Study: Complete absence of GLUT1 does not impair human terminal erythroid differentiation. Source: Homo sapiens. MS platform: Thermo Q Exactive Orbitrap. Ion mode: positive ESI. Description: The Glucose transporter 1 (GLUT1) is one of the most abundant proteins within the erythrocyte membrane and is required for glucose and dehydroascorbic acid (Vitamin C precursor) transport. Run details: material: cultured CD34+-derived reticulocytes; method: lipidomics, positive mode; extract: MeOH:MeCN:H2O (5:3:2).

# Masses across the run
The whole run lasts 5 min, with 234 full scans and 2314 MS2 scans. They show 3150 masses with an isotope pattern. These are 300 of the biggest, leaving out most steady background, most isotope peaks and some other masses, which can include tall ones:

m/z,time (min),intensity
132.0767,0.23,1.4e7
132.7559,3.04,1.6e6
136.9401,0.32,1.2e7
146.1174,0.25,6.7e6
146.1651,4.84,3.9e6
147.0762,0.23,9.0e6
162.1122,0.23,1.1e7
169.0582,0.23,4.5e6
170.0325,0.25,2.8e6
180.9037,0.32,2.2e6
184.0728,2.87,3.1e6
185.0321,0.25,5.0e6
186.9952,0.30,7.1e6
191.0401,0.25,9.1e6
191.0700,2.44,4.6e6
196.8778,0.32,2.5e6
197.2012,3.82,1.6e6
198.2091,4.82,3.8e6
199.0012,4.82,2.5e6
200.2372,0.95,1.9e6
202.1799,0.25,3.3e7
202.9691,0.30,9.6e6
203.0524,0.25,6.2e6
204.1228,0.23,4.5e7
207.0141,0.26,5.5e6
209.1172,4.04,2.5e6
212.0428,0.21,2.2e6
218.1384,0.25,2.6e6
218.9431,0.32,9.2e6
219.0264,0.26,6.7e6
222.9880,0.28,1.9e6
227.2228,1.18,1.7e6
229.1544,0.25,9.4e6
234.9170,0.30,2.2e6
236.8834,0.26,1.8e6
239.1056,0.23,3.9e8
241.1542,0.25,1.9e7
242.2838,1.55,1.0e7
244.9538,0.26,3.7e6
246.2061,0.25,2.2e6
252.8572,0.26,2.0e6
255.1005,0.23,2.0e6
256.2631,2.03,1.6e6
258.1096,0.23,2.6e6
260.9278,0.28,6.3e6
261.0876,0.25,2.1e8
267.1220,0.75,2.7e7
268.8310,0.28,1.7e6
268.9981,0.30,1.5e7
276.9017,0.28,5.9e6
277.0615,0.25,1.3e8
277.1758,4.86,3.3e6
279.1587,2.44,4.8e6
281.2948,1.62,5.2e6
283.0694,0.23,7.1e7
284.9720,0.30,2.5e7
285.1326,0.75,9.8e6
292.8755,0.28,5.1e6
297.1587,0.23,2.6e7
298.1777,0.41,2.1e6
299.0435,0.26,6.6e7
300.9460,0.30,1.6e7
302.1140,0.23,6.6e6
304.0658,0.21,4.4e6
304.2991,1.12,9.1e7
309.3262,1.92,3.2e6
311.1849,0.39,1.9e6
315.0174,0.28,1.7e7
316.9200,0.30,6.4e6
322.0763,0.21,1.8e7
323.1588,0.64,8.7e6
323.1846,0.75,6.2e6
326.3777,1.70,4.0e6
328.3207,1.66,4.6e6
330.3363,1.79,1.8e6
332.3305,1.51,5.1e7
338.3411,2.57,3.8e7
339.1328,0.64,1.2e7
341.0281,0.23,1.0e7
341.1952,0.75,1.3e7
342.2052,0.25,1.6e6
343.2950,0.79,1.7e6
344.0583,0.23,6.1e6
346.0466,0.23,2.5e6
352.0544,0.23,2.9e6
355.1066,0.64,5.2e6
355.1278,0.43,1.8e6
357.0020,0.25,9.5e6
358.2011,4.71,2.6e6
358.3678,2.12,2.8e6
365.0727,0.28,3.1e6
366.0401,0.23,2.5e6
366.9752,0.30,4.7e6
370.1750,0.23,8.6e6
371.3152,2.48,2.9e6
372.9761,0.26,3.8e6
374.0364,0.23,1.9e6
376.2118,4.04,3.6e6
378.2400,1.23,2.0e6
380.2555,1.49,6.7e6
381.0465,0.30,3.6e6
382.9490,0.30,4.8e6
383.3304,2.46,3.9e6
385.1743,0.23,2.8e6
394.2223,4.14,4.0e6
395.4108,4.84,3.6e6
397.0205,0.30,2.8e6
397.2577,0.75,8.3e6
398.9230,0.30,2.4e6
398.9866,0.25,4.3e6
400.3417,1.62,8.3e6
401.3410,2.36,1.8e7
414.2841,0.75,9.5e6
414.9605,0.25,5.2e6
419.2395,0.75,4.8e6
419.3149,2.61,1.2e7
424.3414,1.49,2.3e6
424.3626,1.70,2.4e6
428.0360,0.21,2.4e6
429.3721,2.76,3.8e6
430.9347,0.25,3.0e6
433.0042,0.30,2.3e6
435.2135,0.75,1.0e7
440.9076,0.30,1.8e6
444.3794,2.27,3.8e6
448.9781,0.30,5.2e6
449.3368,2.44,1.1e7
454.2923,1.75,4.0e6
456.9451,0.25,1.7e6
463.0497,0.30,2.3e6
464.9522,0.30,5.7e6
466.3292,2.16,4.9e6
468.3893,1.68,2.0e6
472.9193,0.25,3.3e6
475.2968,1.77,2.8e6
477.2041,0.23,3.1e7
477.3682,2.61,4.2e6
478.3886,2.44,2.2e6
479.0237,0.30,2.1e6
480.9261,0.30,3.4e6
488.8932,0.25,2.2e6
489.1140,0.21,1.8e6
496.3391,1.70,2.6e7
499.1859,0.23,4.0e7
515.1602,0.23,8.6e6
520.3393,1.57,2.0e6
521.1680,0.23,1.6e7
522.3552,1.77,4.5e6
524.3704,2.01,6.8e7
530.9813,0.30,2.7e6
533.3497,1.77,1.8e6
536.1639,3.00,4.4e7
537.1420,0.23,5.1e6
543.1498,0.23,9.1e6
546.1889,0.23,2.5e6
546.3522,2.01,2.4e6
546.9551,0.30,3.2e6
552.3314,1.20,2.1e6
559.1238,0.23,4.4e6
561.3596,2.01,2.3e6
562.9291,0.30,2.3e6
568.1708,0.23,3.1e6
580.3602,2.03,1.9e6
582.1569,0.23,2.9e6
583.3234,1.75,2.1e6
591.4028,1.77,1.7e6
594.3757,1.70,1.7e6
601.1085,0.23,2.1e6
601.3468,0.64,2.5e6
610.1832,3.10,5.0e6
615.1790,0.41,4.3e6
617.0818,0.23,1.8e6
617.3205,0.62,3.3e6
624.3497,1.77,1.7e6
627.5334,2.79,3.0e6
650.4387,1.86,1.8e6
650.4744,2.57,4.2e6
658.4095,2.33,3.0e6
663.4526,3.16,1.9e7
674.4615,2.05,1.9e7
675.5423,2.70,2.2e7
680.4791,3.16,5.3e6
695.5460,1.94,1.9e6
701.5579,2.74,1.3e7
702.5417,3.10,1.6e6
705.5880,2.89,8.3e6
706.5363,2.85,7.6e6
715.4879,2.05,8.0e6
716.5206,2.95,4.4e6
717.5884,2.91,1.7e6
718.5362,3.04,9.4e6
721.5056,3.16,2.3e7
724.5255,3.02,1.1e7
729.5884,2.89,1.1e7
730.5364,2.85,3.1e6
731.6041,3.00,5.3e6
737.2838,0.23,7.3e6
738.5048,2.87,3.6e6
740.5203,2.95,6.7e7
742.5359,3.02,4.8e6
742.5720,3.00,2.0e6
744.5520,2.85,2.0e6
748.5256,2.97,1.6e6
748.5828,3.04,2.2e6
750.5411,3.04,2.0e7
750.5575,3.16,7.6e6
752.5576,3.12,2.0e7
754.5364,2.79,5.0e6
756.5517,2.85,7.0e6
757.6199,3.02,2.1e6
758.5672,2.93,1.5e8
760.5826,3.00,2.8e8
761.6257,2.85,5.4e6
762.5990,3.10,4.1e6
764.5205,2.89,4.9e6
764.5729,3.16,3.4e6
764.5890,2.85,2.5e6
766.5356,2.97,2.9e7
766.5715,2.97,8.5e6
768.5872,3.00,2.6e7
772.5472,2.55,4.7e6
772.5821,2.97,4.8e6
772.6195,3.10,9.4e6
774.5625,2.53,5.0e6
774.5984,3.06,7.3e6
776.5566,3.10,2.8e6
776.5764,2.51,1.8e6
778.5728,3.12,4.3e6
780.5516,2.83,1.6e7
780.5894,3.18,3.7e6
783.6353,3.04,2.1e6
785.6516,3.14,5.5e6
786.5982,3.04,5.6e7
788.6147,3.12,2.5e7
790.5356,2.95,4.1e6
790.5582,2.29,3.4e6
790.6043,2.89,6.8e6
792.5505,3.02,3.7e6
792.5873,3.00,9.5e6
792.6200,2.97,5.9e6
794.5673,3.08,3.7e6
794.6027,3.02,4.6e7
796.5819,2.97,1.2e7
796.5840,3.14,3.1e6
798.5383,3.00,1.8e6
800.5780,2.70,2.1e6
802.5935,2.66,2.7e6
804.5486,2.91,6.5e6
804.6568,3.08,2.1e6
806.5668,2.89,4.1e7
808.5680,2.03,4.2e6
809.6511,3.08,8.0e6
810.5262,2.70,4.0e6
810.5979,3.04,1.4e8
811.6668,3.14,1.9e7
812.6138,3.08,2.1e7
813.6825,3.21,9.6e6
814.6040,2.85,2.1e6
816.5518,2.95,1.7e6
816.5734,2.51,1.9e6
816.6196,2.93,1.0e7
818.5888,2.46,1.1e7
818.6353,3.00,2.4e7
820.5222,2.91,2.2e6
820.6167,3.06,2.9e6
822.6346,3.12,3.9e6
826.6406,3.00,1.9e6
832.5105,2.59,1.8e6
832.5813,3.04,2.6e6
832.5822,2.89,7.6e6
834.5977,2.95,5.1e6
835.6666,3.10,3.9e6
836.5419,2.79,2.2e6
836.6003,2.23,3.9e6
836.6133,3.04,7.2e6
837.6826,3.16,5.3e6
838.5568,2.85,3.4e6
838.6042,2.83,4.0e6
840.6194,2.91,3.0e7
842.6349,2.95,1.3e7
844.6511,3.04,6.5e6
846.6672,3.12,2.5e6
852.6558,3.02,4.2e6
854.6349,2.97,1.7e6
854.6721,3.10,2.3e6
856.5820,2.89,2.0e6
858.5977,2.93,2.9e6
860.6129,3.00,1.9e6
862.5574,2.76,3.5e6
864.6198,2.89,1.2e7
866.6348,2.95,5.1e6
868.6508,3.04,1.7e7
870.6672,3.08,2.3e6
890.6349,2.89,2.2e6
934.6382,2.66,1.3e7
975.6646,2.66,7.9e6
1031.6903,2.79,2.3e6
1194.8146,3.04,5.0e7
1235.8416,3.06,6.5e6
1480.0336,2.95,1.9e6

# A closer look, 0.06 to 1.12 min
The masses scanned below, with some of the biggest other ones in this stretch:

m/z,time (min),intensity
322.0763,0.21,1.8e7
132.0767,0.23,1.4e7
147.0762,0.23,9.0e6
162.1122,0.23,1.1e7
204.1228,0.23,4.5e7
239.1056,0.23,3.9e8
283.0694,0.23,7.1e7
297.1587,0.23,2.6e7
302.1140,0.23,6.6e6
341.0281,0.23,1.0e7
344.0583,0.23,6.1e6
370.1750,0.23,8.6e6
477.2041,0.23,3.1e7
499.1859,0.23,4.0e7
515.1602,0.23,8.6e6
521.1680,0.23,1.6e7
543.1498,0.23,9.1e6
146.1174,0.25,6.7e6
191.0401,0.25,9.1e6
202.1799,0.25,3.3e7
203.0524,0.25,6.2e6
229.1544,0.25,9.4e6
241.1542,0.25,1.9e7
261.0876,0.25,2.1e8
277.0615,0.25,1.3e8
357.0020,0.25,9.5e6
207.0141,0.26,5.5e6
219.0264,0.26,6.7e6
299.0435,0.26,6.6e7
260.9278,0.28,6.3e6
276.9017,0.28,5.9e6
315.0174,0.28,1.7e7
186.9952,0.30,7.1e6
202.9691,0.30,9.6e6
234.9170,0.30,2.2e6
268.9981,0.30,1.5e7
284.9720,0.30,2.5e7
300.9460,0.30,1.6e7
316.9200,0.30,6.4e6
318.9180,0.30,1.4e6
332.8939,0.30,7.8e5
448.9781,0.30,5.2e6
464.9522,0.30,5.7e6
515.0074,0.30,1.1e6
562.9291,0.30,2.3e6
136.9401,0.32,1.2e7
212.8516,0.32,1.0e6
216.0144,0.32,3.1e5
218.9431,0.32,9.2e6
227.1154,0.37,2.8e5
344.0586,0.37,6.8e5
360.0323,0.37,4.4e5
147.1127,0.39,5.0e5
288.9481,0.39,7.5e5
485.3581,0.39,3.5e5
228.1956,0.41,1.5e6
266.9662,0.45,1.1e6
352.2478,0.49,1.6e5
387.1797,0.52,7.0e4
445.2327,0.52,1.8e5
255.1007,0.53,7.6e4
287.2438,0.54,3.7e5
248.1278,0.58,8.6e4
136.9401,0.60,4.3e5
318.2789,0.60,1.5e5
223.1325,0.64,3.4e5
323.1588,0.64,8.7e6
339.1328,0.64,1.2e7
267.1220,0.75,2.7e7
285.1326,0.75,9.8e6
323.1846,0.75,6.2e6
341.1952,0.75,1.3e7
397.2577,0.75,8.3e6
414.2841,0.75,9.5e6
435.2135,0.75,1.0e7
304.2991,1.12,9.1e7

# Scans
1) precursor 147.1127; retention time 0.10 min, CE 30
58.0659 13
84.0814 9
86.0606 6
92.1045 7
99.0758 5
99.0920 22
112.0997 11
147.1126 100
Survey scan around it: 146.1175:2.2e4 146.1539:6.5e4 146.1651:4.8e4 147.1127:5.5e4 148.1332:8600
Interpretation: Composition C6H15N2O2+; not identified further.
Peak assignments:
  58.0659 C3H8N+ (loss of C3H7NO2)
  84.0814 C5H10N+ (loss of CH5NO2)
  86.0606 C4H8NO+ (loss of C2H7NO)
  99.0920 C5H11N2+ (loss of CH4O2)
  147.1126 C6H15N2O2+ precursor

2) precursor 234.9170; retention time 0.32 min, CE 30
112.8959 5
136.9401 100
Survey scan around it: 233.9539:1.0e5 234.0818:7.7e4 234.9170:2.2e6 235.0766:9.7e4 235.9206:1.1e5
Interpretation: Reads as inorganic or metal-containing ion.

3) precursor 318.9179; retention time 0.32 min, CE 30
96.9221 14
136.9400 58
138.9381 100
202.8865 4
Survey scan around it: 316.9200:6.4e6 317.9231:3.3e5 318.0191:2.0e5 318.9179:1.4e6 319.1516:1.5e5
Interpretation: Reads as inorganic or metal-containing ion.

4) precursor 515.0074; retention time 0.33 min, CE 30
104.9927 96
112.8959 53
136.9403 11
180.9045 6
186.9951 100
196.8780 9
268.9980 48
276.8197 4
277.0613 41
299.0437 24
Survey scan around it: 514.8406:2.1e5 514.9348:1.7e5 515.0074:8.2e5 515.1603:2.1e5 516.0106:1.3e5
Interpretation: Likely salt cluster ion: C12H18O12Na7+.

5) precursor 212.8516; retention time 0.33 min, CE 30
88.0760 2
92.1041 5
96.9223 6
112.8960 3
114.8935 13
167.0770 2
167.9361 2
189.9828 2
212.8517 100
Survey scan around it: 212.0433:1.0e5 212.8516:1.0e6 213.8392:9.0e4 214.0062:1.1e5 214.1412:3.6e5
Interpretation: Reads as inorganic or metal-containing ion.

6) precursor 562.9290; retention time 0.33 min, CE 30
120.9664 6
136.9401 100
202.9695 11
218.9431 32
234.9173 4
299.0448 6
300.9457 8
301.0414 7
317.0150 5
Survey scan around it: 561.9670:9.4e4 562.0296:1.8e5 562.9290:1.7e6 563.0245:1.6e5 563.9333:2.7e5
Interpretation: Reads as inorganic or metal-containing ion.

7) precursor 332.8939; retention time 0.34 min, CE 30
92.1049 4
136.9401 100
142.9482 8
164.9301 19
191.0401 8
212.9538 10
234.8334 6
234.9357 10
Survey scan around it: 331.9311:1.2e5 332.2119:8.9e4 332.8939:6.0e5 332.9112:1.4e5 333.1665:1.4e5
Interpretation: Reads as inorganic or metal-containing ion.

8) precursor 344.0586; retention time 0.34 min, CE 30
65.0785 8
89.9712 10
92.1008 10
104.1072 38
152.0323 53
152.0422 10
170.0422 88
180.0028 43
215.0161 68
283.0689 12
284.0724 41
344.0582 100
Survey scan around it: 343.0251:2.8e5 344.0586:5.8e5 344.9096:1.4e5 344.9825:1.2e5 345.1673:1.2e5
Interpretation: C11H15NNaO10+; most likely C11H15NO10 as [M+Na]+. No structure assigned. Likely class: Carboxylic acids and derivatives.
Structure candidates for C11H15NO10 [M+Na]+, most likely first:
  0.10 NC(CCC(=O)OC(CC(=O)O)(CC(=O)O)C(=O)O)C(=O)O
  0.08 NC(CCC(=O)O)C(=O)OC(CC(=O)O)(CC(=O)O)C(=O)O
  0.08 O=C(O)CCC(NC(=O)C(O)(CC(=O)O)CC(=O)O)C(=O)O
  0.07 O=C(O)CCC(NC(=O)CC(O)(CC(=O)O)C(=O)O)C(=O)O
  0.04 NC(CCC(=O)O)C(=O)OC(=O)CC(O)(CC(=O)O)C(=O)O
  0.63 other
Peak assignments:
  152.0323 C5H7NNaO3+ (loss of C6H8O7)
  170.0422 C5H9NNaO4+ (loss of C6H6O6)
  180.0028 C6H5NaO5+•
  215.0161 C6H8NaO7+ (loss of C5H7NO3)
  344.0582 C11H15NNaO10+ precursor

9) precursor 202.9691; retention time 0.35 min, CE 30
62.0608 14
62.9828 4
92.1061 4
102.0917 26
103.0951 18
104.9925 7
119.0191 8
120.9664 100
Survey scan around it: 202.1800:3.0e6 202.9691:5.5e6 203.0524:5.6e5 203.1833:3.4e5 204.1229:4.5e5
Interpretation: Likely salt cluster ion: C2H6O6PNa2+.

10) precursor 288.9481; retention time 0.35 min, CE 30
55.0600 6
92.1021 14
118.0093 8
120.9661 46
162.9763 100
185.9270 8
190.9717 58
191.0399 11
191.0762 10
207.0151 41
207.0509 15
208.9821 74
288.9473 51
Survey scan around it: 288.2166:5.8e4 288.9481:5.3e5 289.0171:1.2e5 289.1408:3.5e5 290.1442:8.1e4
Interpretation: Neutral losses: HPO3 to 208.9821, H3PO4 to 190.9717.

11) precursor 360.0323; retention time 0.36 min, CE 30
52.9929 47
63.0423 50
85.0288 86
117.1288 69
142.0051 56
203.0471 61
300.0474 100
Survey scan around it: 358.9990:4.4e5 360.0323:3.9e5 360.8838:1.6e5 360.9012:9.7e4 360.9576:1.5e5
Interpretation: Appears at about the same time as scan 8, and the two masses fit one molecule, C11H15NO10, as [M+Na]+ there and [M+K]+ here. So this ion is probably C11H15KNO10+.

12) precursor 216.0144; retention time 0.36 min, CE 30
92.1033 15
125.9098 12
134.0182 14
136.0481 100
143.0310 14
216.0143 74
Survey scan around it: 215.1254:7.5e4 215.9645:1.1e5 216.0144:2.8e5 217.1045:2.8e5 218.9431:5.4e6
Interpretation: Best ion formula, uncertain: C4H8N3NaO4P+.
Structure candidates for C4H8N3O4P [M+Na]+, most likely first:
  0.49 Phosphocreatinine, CN1CC(=O)NC1=NP(=O)(O)O
  0.51 other
Peak assignments:
  136.0481 C4H7N3NaO+ (loss of HPO3)
  216.0143 C4H8N3NaO4P+ precursor

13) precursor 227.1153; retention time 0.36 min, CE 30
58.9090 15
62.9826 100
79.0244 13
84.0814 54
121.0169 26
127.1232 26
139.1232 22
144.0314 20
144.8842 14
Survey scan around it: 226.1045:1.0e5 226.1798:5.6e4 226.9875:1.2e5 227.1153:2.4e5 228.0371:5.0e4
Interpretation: By mass alone: 139.1232 C8H15N2+, 127.1232 C7H15N2+, 84.0814 C5H10N+. Often a marker: 84.0814 (lysine or pipecolate immonium); isomers are possible.

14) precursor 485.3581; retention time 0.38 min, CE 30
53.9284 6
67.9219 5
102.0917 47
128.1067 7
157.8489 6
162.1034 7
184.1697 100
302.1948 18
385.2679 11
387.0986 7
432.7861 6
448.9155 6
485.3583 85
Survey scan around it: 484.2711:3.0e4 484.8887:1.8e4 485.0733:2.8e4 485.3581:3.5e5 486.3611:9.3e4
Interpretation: Tentatively CC1(C)CC(OC(=O)CCC(=O)OC2CC(C)(C)N(CCO)C(C)(C)C2)CC(C)(C)N1CCO (C26H48N2O6, [M+H]+). This scan alone may not settle the call.
Structure candidates for C26H48N2O6 [M+H]+, most likely first:
  0.60 CC1(C)CC(OC(=O)CCC(=O)OC2CC(C)(C)N(CCO)C(C)(C)C2)CC(C)(C)N1CCO
  0.04 CCON1C(C)(C)CC(OC(=O)CCC(=O)OC2CC(C)(C)N(OCC)C(C)(C)C2)CC1(C)C
  0.36 other
Peak assignments:
  102.0917 C5H12NO+
  128.1067 C7H14NO+
  184.1697 C11H22NO+
  485.3583 C26H49N2O6+ precursor

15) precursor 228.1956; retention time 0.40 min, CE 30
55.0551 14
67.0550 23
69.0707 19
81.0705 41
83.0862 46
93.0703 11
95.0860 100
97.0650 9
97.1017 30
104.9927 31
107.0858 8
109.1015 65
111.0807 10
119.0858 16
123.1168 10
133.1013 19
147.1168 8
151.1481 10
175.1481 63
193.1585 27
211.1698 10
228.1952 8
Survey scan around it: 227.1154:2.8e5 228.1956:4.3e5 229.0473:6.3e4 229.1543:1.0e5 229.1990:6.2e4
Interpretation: Composition C13H26NO2+; not identified further. Likely class: Fatty Acyls.
Peak assignments:
  55.0551 C4H7+ (loss of C9H19NO2)
  67.0550 C5H7+ (loss of C8H19NO2)
  69.0707 C5H9+ (loss of C8H17NO2)
  81.0705 C6H9+ (loss of C7H17NO2)
  83.0862 C6H11+ (loss of C7H15NO2)
  93.0703 C7H9+
  95.0860 C7H11+ (loss of C6H15NO2)
  97.0650 C6H9O+ (loss of C7H17NO)
  97.1017 C7H13+ (loss of C6H13NO2)
  107.0858 C8H11+
  109.1015 C8H13+ (loss of C5H13NO2)
  111.0807 C7H11O+ (loss of C6H15NO)
  119.0858 C9H11+
  123.1168 C9H15+ (loss of C4H11NO2)
  133.1013 C10H13+
  147.1168 C11H15+
  151.1481 C11H19+ (loss of C2H7NO2)
  175.1481 C13H19+ (loss of 2 H2O + NH3)
  193.1585 C13H21O+ (loss of H2O + NH3)
  211.1698 C13H23O2+ (loss of NH3)
  228.1952 C13H26NO2+ precursor

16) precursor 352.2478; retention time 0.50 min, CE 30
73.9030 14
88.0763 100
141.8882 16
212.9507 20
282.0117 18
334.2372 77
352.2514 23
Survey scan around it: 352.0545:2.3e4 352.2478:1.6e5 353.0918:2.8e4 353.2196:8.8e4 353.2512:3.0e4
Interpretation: Best ion formula, uncertain: C20H34NO4+.
Peak assignments:
  88.0763 C4H10NO+
  334.2372 C20H32NO3+ (loss of H2O)
  352.2514 C20H34NO4+ precursor

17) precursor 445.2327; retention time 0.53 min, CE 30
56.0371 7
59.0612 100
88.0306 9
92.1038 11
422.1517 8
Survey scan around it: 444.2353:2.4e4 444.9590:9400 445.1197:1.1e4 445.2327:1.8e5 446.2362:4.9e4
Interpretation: By mass alone: 59.0612 C2H7N2+. Tentative formulas, best first: C24H33N2O6+ 0.44.

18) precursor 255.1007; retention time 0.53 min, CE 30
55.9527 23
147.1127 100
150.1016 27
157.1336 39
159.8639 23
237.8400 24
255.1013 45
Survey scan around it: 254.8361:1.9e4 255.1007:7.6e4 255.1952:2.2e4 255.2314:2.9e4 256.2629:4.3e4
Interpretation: By mass alone: 147.1127 C6H15N2O2+. Tentative formulas, best first: C8H19N2O5S+ 0.15. The spectrum may be mixed.

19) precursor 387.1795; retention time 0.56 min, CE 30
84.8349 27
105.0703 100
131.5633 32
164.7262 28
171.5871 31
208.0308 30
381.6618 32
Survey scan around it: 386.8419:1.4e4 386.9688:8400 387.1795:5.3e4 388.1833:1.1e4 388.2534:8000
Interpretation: Best ion formula, uncertain: C22H27O6+. This scan alone may not settle the call. Some main peaks are unassigned, so the spectrum may be mixed.

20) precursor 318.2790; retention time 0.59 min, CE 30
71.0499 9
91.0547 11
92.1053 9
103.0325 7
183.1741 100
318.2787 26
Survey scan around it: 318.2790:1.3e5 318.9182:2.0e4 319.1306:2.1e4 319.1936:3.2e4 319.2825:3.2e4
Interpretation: Composition C21H36NO+; not identified further.
Peak assignments:
  71.0499 C4H7O+
  91.0547 C7H7+
  183.1741 C12H23O+ (loss of C9H13N)
  318.2787 C21H36NO+ precursor

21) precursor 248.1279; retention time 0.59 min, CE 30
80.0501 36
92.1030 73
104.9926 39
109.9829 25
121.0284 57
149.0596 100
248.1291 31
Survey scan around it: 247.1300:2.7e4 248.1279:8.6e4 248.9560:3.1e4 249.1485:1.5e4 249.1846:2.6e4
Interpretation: Composition C14H18NO3+; not identified further.
Peak assignments:
  80.0501 C5H6N+ (loss of C9H12O3)
  121.0284 C7H5O2+ (loss of C7H13NO)
  149.0596 C9H9O2+ (loss of C5H9NO)
  248.1291 C14H18NO3+ precursor

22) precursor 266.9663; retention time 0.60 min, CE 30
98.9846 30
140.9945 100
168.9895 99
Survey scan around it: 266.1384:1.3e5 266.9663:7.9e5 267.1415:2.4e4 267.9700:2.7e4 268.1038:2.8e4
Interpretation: Tentatively 2,3-Bisphosphoglyceric acid, O=C(O)C(COP(=O)(O)O)OP(=O)(O)O (C3H8O10P2, [M+H]+). Likely class: Organic phosphonic acids and derivatives.
Structure candidates for C3H8O10P2 [M+H]+, most likely first:
  0.58 2,3-Bisphosphoglyceric acid, O=C(O)C(COP(=O)(O)O)OP(=O)(O)O
  0.09 1,3-Bisphosphoglyceric acid, O=C(OP(=O)(O)O)C(O)COP(=O)(O)O
  0.03 (1,2-dihydroxy-3-oxo-3-phosphonooxypropyl)phosphonic acid, O=C(OP(=O)(O)O)C(O)C(O)P(=O)(O)O
  0.30 other
Peak assignments:
  98.9846 H4O4P+ (loss of C3H5O6P)
  140.9945 C2H6O5P+ (loss of CH3O5P)
  168.9895 C3H6O6P+ (loss of H3PO4)

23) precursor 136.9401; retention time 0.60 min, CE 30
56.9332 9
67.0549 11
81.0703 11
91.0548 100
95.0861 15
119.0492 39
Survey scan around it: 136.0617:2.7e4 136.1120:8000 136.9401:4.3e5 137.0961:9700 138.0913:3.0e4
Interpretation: Not annotated.

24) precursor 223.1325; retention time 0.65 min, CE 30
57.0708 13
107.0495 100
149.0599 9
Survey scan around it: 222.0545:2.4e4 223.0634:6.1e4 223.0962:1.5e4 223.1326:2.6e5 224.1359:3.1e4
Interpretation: Composition C13H19O3+; not identified further.
Peak assignments:
  57.0708 C4H9+ (loss of C9H10O3)
  107.0495 C7H7O+ (loss of C6H12O2)
  149.0599 C9H9O2+ (loss of C4H10O)

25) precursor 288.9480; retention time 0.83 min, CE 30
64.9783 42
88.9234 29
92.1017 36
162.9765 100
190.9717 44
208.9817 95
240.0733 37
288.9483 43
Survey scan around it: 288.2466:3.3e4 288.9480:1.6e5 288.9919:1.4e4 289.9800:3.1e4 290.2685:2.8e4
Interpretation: This mass peaks at the same time as that of scan 22, and the two masses fit one molecule, C3H8O10P2, as [M+H]+ there and [M+Na]+ here. So this ion is probably C3H8NaO10P2+.

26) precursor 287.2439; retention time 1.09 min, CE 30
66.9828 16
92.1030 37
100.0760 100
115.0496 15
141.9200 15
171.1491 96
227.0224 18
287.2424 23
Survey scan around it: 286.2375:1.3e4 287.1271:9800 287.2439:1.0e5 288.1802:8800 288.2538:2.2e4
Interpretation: Tentatively N1,N12-Diacetylspermine, CC(=O)NCCCNCCCCNCCCNC(C)=O (C14H30N4O2, [M+H]+). This scan alone may not settle the call.
Structure candidates for C14H30N4O2 [M+H]+, most likely first:
  0.63 N1,N12-Diacetylspermine, CC(=O)NCCCNCCCCNCCCNC(C)=O
  0.37 other
Peak assignments:
  100.0760 C5H10NO+ (loss of C9H21N3O)
  115.0496 C4H7N2O2+ (loss of C10H24N2)
  171.1491 C9H19N2O+ (loss of C5H12N2O)
  287.2424 C14H31N4O2+ precursor

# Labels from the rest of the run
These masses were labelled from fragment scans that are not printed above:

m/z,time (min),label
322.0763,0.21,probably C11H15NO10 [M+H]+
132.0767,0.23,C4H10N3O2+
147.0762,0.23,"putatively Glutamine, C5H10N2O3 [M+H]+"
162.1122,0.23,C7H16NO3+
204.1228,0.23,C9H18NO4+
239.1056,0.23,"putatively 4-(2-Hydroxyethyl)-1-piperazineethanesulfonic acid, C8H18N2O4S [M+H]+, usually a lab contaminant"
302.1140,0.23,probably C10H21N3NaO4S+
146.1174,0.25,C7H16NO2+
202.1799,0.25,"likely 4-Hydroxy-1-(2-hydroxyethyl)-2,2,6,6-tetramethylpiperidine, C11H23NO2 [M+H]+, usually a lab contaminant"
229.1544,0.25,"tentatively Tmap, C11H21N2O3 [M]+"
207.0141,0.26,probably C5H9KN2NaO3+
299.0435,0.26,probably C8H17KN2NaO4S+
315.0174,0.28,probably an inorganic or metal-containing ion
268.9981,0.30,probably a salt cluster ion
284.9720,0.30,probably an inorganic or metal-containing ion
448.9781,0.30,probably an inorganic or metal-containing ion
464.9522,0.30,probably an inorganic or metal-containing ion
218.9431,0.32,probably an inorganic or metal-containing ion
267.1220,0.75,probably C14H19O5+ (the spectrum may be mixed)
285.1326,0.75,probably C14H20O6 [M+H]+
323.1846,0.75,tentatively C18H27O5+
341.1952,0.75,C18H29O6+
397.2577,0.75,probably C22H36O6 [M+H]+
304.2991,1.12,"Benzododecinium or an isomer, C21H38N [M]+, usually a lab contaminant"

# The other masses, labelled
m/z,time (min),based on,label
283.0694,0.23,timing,"probably [M+2Na-H]+ of the molecule that gives 239.1056 (C8H18N2O4S), usually a lab contaminant"
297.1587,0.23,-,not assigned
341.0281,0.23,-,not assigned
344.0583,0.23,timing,probably [M+Na]+ of the molecule that gives 322.0763 (C11H15NO10)
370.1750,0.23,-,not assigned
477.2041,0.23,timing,"probably [2M+H]+ of the molecule that gives 239.1056 (C8H18N2O4S), usually a lab contaminant"
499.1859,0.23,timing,"probably [2M+Na]+ of the molecule that gives 239.1056 (C8H18N2O4S), usually a lab contaminant"
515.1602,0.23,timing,"probably [2M+K]+ of the molecule that gives 239.1056 (C8H18N2O4S), usually a lab contaminant"
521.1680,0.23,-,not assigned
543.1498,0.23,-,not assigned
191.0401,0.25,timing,probably [M+2Na-H]+ of the molecule that gives 147.0762 (putatively Glutamine)
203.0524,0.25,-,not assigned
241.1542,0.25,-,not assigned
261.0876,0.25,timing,"probably [M+Na]+ of the molecule that gives 239.1056 (C8H18N2O4S), usually a lab contaminant"
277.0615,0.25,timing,"probably [M+K]+ of the molecule that gives 239.1056 (C8H18N2O4S), usually a lab contaminant"
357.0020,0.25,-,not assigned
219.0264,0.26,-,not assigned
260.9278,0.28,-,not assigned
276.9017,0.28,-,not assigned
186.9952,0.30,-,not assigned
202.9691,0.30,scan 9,probably a salt cluster ion
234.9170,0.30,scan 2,probably an inorganic or metal-containing ion
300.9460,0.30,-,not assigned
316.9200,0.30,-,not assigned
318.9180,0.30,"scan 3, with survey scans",probably an isotope peak of 316.9200
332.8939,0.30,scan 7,probably an inorganic or metal-containing ion
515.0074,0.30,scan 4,probably a salt cluster ion
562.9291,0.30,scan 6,probably an inorganic or metal-containing ion
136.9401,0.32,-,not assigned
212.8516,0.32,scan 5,probably an inorganic or metal-containing ion
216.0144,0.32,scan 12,tentatively C4H8N3NaO4P+
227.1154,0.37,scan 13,not assigned
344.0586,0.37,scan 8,probably C11H15NO10 [M+Na]+
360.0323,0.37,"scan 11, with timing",probably [M+K]+ of the molecule that gives 344.0586 (C11H15NO10)
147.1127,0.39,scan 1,C6H15N2O2+
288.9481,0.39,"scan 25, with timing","probably [M+Na]+ of the molecule that gives 266.9662 (tentatively 2,3-Bisphosphoglyceric acid)"
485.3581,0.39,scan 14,"tentatively CC1(C)CC(OC(=O)CCC(=O)OC2CC(C)(C)N(CCO)C(C)(C)C2)CC(C)(C)N1CCO, C26H48N2O6 [M+H]+, usually a lab contaminant"
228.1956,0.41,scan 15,C13H26NO2+
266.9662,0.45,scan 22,"tentatively 2,3-Bisphosphoglyceric acid, C3H8O10P2 [M+H]+"
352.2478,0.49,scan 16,tentatively C20H34NO4+
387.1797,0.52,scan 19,tentatively C22H27O6+ (the spectrum may be mixed)
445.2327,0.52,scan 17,not assigned
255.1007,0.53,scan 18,not assigned
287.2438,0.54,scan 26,"tentatively N1,N12-Diacetylspermine, C14H30N4O2 [M+H]+"
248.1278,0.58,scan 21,C14H18NO3+
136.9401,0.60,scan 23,not assigned
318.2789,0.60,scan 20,C21H36NO+
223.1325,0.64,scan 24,C13H19O3+
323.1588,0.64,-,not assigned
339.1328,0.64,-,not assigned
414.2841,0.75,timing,probably [M+NH4]+ of the molecule that gives 397.2577 (C22H36O6)
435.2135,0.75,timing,probably [M+K]+ of the molecule that gives 397.2577 (C22H36O6)

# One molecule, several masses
- At 0.21 min, 2 masses probably come from one molecule, C11H15NO10: 322.0763 [M+H]+ and 344.0583 [M+Na]+.
- At 0.23 min, 7 masses probably come from one molecule, putatively 4-(2-Hydroxyethyl)-1-piperazineethanesulfonic acid (C8H18N2O4S), usually a lab contaminant: 239.1056 [M+H]+, 261.0876 [M+Na]+, 277.0615 [M+K]+, 283.0694 [M+2Na-H]+, 477.2041 [2M+H]+, 499.1859 [2M+Na]+ and 515.1602 [2M+K]+.
- At 0.23 min, 2 masses probably come from one molecule, putatively Glutamine (C5H10N2O3): 147.0762 [M+H]+ and 191.0401 [M+2Na-H]+.
- At 0.37 min, 2 masses probably come from one molecule, C11H15NO10: 344.0586 [M+Na]+ and 360.0323 [M+K]+.
- At 0.45 min, 2 masses probably come from one molecule, tentatively 2,3-Bisphosphoglyceric acid (C3H8O10P2): 266.9662 [M+H]+ and 288.9481 [M+Na]+.
- At 0.75 min, 3 masses probably come from one molecule, C22H36O6: 397.2577 [M+H]+, 414.2841 [M+NH4]+ and 435.2135 [M+K]+.